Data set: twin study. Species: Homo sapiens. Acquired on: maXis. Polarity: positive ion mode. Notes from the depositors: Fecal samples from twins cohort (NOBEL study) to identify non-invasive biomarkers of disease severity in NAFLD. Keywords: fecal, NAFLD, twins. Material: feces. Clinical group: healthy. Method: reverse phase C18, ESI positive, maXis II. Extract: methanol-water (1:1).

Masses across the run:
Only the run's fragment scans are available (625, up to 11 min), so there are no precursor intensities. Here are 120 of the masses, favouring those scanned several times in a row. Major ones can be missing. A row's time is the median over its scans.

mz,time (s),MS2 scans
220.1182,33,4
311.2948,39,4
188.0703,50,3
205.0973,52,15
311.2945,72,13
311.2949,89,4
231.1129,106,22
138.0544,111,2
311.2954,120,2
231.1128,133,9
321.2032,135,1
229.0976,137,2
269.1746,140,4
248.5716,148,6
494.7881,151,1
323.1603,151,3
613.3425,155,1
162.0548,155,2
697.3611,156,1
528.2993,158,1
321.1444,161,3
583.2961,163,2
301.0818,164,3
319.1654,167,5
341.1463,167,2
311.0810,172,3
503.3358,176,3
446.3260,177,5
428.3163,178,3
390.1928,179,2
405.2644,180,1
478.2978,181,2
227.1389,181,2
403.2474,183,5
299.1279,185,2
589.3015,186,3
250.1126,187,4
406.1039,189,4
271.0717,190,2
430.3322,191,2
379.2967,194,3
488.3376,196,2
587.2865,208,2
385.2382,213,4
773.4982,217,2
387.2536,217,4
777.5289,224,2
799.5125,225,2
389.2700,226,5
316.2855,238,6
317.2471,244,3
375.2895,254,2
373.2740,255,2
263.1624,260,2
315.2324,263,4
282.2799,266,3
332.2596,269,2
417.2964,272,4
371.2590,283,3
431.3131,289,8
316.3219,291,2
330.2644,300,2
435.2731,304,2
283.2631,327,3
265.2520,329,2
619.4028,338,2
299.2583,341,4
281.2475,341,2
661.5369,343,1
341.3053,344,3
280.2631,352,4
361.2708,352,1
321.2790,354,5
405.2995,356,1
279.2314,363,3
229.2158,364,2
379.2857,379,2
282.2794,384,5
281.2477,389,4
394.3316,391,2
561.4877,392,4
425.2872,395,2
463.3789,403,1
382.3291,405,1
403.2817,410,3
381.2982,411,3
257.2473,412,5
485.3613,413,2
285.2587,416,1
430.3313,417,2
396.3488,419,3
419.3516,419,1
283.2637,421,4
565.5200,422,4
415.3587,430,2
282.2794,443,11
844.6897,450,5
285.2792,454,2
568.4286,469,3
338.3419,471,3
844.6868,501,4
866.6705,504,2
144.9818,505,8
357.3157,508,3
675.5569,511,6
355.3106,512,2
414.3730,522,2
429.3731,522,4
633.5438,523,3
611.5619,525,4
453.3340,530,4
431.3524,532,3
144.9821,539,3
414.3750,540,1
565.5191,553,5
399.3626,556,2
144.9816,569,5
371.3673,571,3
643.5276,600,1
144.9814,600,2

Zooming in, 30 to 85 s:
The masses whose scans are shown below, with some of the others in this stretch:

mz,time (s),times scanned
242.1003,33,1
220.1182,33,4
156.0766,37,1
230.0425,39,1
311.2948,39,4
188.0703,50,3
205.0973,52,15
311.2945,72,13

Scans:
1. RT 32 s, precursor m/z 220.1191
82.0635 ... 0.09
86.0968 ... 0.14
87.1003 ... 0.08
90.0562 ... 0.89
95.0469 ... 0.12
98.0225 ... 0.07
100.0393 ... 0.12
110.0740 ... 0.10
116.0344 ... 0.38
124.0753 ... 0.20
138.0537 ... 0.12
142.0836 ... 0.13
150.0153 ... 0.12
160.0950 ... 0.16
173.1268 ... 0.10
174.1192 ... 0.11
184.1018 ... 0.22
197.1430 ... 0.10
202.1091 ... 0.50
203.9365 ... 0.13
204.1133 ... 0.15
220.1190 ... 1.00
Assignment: Mass differences fit H2O to 202.1091. Low-mass fragments fit 116.0344 C4H6NO3+, 100.0393 C4H6NO2+, 86.0968 C5H12N+. Commonly read as 86.0968 (leucine or isoleucine immonium), though other structures fit.

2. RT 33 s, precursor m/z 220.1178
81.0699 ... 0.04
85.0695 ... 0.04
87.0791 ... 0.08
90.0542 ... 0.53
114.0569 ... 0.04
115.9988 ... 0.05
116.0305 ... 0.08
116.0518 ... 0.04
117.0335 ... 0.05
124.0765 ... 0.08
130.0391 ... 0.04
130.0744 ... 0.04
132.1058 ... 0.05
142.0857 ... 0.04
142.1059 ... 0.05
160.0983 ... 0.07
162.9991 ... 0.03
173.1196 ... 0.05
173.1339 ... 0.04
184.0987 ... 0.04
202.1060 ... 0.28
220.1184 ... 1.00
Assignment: Ion formula C9H18NO5+; adduct and structure open.
Possible structures for C9H17NO5 [M+H]+ (probability): pantothenic acid, CC(C)(CO)C(O)C(=O)NCCC(=O)O 0.38; none of these 0.62
Peak assignments: 220.1184 = C9H18NO5+ precursor; 202.1060 = C9H16NO4+ (H2O lost); 142.0857 = C7H12NO2+ (C2H6O3 lost); 117.0335 = C8H5O+; 90.0542 = C3H8NO2+; 87.0791 = C5H11O+; 81.0699 = C6H9+

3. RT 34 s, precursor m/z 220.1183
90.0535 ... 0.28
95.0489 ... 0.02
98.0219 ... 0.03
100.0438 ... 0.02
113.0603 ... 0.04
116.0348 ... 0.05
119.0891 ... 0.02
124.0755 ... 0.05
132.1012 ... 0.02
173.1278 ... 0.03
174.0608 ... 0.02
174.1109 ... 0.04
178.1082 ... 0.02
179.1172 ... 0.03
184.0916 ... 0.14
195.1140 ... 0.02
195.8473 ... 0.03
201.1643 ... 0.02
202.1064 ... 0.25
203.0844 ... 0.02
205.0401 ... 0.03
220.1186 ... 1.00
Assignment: Ion formula C9H18NO5+; adduct and structure open. This scan alone may not settle the call.

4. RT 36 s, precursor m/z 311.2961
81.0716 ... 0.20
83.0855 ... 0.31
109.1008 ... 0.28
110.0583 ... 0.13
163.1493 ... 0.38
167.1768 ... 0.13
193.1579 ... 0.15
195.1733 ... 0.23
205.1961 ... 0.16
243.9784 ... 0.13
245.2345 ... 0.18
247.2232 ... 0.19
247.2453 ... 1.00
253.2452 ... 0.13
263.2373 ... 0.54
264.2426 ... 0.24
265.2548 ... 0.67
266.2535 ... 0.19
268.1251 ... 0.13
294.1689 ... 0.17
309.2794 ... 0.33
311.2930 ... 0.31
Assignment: Tentative composition C20H39O2+. This scan alone may not settle the call. Much of the strong signal is not assigned to this ion.

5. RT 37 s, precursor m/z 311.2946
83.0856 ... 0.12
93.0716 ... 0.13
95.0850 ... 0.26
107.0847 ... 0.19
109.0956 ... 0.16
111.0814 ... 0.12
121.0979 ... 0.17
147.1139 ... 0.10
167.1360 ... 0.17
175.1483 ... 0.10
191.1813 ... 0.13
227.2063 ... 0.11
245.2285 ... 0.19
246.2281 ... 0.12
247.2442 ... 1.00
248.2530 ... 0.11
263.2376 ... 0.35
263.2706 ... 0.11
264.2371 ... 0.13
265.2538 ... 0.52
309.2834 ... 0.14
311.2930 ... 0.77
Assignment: Ion formula C20H39O2+; adduct and structure open.

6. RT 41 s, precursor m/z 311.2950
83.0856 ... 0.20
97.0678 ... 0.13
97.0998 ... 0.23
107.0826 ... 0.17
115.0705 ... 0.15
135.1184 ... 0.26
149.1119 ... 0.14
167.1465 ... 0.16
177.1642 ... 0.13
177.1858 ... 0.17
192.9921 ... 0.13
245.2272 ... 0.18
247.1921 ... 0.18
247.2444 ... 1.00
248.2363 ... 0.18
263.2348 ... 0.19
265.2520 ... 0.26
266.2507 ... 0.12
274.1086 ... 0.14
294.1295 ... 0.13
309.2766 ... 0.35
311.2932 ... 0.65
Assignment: Tentative composition C20H39O2+.

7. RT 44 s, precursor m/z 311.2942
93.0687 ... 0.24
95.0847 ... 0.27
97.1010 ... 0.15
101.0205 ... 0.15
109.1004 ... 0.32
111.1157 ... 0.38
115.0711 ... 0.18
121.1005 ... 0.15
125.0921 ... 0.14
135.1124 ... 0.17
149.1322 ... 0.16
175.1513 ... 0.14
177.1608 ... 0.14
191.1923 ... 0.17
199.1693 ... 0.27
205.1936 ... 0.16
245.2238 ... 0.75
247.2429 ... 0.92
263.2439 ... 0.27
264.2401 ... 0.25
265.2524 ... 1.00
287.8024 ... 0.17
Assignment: Ion C20H39O2+, likely [M+H]+ of C20H38O2; structure open.

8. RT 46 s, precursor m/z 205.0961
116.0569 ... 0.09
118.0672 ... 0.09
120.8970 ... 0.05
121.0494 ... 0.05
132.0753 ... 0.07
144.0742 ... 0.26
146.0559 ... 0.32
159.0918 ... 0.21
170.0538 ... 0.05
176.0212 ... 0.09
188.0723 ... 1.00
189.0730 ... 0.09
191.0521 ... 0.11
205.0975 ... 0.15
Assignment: Ion formula C11H13N2O2+; adduct and structure open. This scan alone may not settle the call.

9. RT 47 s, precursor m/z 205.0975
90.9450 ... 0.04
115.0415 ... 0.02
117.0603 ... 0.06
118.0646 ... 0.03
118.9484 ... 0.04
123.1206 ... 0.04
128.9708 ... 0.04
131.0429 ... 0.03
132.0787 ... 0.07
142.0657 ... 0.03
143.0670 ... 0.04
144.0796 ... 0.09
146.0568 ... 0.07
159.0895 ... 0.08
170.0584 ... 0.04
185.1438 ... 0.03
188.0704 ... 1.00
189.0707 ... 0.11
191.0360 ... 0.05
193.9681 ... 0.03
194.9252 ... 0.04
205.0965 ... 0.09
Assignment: [M+H]+ of C11H12N2O2, probably Tryptophan, NC(Cc1c[nH]c2ccccc12)C(=O)O. Likely class: Indoles and derivatives. This scan alone may not settle the call.
Possible structures for C11H12N2O2 [M+H]+ (probability): Tryptophan, NC(Cc1c[nH]c2ccccc12)C(=O)O 0.87; none of these 0.13
Peak assignments: 205.0965 = C11H13N2O2+ precursor; 188.0704 = C11H10NO2+ (NH3 lost); 144.0796 = C10H10N+ (CH3NO2 lost)

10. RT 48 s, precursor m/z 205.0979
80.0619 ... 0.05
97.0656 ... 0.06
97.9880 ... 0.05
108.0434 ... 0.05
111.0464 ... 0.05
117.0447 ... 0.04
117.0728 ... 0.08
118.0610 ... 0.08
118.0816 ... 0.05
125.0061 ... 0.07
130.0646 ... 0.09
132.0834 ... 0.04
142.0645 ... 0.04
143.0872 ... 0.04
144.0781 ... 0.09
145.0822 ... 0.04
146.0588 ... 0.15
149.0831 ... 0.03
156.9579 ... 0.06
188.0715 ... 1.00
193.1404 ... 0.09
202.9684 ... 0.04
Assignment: Ion C11H13N2O2+, likely [M+H]+ of C11H12N2O2; structure open.

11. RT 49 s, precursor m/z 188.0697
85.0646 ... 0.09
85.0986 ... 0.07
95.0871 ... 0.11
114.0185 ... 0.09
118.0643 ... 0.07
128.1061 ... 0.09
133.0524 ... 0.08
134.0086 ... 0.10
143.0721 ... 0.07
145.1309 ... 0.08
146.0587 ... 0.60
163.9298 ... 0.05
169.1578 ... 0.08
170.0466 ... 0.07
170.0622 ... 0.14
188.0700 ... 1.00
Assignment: Comes out with scan 9, and together they fit one molecule, C11H12N2O2, as [M+H]+ there and [M+H-NH3]+ here. That would make the ion C11H10NO2+.

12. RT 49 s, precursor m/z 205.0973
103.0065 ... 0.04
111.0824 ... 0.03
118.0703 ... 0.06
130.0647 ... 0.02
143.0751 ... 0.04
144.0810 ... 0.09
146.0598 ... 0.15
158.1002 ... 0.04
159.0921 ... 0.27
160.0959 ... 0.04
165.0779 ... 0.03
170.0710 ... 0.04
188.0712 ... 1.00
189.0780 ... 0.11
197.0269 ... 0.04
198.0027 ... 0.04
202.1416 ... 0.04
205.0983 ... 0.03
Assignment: Ion formula C11H13N2O2+; adduct and structure open. This scan alone may not settle the call.

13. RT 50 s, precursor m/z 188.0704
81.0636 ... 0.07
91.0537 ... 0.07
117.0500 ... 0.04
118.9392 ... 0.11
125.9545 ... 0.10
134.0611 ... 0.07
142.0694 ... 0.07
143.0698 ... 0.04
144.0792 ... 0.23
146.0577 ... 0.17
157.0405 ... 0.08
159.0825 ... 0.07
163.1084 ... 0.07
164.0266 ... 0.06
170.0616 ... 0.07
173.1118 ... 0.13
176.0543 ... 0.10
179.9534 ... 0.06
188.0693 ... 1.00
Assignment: Comes out with scan 9, and together they fit one molecule, C11H12N2O2, as [M+H]+ there and [M+H-NH3]+ here. That would make the ion C11H10NO2+.

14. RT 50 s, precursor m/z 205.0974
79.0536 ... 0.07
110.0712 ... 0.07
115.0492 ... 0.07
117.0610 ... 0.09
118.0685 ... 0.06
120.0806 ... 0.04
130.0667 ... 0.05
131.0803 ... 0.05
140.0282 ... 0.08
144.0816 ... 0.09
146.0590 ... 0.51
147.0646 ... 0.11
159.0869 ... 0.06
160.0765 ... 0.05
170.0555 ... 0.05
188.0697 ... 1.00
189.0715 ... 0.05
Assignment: [M+H]+ of C11H12N2O2, probably Tryptophan, NC(Cc1c[nH]c2ccccc12)C(=O)O.
Possible structures for C11H12N2O2 [M+H]+ (probability): Tryptophan, NC(Cc1c[nH]c2ccccc12)C(=O)O 0.82; none of these 0.18
Peak assignments: 188.0697 = C11H10NO2+ (NH3 lost); 146.0590 = C9H8NO+ (C2H5NO lost); 120.0806 = C8H10N+ (C3H3NO2 lost); 115.0492 = C4H7N2O2+ (C7H6 lost); 79.0536 = C6H7+

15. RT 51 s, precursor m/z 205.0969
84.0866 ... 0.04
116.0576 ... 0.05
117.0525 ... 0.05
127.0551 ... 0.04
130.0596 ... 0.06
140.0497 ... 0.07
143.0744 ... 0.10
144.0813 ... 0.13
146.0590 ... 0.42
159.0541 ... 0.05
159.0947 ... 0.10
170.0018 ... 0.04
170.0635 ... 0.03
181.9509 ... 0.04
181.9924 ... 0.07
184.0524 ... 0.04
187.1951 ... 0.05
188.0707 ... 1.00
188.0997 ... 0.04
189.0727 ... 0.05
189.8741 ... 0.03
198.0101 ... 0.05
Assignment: [M+H]+ of C11H12N2O2, probably Tryptophan, NC(Cc1c[nH]c2ccccc12)C(=O)O. This scan alone may not settle the call.
Possible structures for C11H12N2O2 [M+H]+ (probability): Tryptophan, NC(Cc1c[nH]c2ccccc12)C(=O)O 0.79; none of these 0.21
Peak assignments: 188.0707 = C11H10NO2+ (NH3 lost); 159.0541 = C9H7N2O+ (C2H6O lost); 146.0590 = C9H8NO+ (C2H5NO lost); 140.0497 = C10H6N+

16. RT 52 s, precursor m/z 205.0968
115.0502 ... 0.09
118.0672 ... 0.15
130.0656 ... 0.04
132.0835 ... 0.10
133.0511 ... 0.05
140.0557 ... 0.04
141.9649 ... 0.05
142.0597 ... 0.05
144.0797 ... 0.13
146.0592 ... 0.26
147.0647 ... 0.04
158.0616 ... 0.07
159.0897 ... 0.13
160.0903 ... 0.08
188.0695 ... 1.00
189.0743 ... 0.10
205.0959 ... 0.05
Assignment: [M+H]+ of C11H12N2O2, probably Tryptophan, NC(Cc1c[nH]c2ccccc12)C(=O)O. Likely class: Indoles and derivatives. This scan alone may not settle the call.
Possible structures for C11H12N2O2 [M+H]+ (probability): Tryptophan, NC(Cc1c[nH]c2ccccc12)C(=O)O 0.72; none of these 0.28
Peak assignments: 205.0959 = C11H13N2O2+ precursor; 188.0695 = C11H10NO2+ (NH3 lost); 146.0592 = C9H8NO+ (C2H5NO lost); 144.0797 = C10H10N+ (CH3NO2 lost); 115.0502 = C4H7N2O2+ (C7H6 lost)

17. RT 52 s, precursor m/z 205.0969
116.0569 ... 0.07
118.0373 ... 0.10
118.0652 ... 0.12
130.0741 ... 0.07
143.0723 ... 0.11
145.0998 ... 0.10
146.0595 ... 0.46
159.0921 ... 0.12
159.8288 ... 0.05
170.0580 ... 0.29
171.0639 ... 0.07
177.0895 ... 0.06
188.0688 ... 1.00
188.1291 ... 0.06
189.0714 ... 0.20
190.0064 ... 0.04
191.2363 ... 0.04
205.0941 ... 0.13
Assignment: [M+H]+ of C11H12N2O2, probably Tryptophan, NC(Cc1c[nH]c2ccccc12)C(=O)O. Likely class: Indoles and derivatives.
Possible structures for C11H12N2O2 [M+H]+ (probability): Tryptophan, NC(Cc1c[nH]c2ccccc12)C(=O)O 0.80; none of these 0.20
Peak assignments: 205.0941 = C11H13N2O2+ precursor; 188.0688 = C11H10NO2+ (NH3 lost); 159.0921 = C10H11N2+ tryptophan immonium; 146.0595 = C9H8NO+ (C2H5NO lost); 143.0723 = C10H9N+•; 118.0652 = C8H8N+ (piece *c1c[nH]c2ccccc12)

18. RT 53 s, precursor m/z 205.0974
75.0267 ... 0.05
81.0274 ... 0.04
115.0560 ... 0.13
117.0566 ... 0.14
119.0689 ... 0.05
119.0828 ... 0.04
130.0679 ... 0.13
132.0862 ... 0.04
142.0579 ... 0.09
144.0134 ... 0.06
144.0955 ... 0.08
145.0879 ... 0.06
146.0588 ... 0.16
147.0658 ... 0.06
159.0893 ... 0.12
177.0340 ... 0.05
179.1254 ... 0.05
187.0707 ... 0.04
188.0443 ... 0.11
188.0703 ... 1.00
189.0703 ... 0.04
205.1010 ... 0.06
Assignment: Ion C11H13N2O2+, likely [M+H]+ of C11H12N2O2; structure open.
Possible structures for C11H12N2O2 [M+H]+ (probability): 2-(1H-indol-3-ylmethylamino)acetic acid, O=C(O)CNCc1c[nH]c2ccccc12 0.13; Tryptophan, NC(Cc1c[nH]c2ccccc12)C(=O)O 0.07; none of these 0.80
Peak assignments: 188.0703 = C11H10NO2+ (NH3 lost); 146.0588 = C9H8NO+ (C2H5NO lost); 117.0566 = C8H7N+•

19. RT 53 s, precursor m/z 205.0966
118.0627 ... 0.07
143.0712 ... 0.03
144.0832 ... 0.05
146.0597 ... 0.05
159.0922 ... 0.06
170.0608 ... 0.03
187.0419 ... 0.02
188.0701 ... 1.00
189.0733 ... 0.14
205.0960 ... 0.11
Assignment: [M+H]+ of C11H12N2O2, probably Tryptophan, NC(Cc1c[nH]c2ccccc12)C(=O)O. This scan alone may not settle the call.
Possible structures for C11H12N2O2 [M+H]+ (probability): Tryptophan, NC(Cc1c[nH]c2ccccc12)C(=O)O 0.71; none of these 0.29
Peak assignments: 205.0960 = C11H13N2O2+ precursor; 188.0701 = C11H10NO2+ (NH3 lost); 146.0597 = C9H8NO+ (C2H5NO lost)

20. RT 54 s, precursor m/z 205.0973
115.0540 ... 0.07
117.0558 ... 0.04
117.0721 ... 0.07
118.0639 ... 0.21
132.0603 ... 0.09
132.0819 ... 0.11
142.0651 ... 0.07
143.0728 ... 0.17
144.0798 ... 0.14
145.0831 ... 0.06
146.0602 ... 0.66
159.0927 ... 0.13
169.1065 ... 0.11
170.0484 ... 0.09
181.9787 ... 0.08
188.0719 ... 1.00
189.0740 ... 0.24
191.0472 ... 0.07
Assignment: Ion formula C11H13N2O2+; adduct and structure open. This scan alone may not settle the call.

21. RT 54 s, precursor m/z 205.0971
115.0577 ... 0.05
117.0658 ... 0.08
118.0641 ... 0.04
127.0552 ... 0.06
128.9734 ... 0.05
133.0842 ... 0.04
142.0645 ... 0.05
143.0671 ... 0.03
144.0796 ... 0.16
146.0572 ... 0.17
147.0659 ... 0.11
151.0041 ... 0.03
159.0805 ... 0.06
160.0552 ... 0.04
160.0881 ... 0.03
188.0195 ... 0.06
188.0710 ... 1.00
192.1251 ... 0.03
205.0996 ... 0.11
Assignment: [M+H]+ of C11H12N2O2, probably Tryptophan, NC(Cc1c[nH]c2ccccc12)C(=O)O. Likely class: Indoles and derivatives. This scan alone may not settle the call.
Possible structures for C11H12N2O2 [M+H]+ (probability): Tryptophan, NC(Cc1c[nH]c2ccccc12)C(=O)O 0.79; none of these 0.21
Peak assignments: 188.0710 = C11H10NO2+ (NH3 lost); 144.0796 = C10H10N+ (CH3NO2 lost); 142.0645 = C10H8N+ (CH5NO2 lost); 117.0658 = C4H9N2O2+ (C7H4 lost)

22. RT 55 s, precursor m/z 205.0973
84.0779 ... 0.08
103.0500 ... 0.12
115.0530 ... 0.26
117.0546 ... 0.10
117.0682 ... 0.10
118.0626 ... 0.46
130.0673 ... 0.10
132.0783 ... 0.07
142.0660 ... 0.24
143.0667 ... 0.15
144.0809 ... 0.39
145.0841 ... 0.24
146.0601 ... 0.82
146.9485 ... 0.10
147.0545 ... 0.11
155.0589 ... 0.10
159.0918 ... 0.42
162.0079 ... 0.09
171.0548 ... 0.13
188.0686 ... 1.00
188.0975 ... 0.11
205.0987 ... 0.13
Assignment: Ion formula C11H13N2O2+; adduct and structure open. This scan alone may not settle the call.
Peak assignments: 205.0987 = C11H13N2O2+ precursor; 171.0548 = C10H7N2O+; 159.0918 = C10H11N2+ (CH2O2 lost); 155.0589 = C10H7N2+; 147.0545 = C8H7N2O+ (C3H6O lost); 146.0601 = C9H8NO+ (C2H5NO lost); 144.0809 = C10H10N+ (CH3NO2 lost); 115.0530 = C9H7+ (C2H6N2O2 lost); 103.0500 = C3H7N2O2+

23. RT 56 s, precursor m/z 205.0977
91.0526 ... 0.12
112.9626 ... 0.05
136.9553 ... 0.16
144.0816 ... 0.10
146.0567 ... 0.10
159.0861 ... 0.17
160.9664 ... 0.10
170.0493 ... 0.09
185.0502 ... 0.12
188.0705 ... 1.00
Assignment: [M+H]+ of C11H12N2O2, probably Tryptophan, NC(Cc1c[nH]c2ccccc12)C(=O)O. This scan alone may not settle the call.
Possible structures for C11H12N2O2 [M+H]+ (probability): Tryptophan, NC(Cc1c[nH]c2ccccc12)C(=O)O 0.70; none of these 0.30
Peak assignments: 188.0705 = C11H10NO2+ (NH3 lost)

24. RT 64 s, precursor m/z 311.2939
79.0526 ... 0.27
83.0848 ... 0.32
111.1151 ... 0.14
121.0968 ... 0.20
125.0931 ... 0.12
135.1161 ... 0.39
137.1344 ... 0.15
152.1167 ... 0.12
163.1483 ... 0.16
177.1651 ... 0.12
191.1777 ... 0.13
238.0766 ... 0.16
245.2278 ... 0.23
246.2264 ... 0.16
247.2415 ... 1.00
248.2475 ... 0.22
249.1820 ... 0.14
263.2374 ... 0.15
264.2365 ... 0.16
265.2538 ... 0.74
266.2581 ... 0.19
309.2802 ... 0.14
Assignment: Low-mass fragments fit 83.0848 C6H11+.

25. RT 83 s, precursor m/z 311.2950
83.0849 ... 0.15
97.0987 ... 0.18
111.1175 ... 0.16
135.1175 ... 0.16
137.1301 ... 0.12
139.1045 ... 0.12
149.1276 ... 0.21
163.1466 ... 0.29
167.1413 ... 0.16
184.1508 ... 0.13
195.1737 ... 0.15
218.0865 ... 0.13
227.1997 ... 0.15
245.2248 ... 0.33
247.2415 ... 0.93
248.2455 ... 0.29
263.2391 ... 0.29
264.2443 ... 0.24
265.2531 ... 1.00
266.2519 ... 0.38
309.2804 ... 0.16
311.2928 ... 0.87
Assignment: Ion formula C20H39O2+; adduct and structure open. Likely class: Fatty Acyls.
Peak assignments: 311.2928 = C20H39O2+ precursor; 265.2531 = C18H33O+ (C2H6O lost); 247.2415 = C18H31+; 245.2248 = C18H29+; 227.1997 = C14H27O2+ (C6H12 lost); 195.1737 = C13H23O+; 163.1466 = C12H19+; 83.0849 = C6H11+

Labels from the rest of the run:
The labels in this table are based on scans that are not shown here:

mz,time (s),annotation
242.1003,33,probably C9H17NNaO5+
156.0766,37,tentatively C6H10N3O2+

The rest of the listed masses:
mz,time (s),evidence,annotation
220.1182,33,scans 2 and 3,C9H18NO5+
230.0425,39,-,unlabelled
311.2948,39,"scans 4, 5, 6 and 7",probably C20H38O2 [M+H]+
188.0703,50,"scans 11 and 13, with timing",probably [M+H-NH3]+ of the molecule that gives 205.0973 (likely Tryptophan)
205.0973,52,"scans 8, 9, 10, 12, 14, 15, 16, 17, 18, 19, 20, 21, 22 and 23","likely Tryptophan, C11H12N2O2 [M+H]+"
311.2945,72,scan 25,C20H39O2+

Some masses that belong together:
- At 52 s, 2 masses probably come from one molecule, likely Tryptophan (C11H12N2O2): 205.0973 [M+H]+ and 188.0703 [M+H-NH3]+.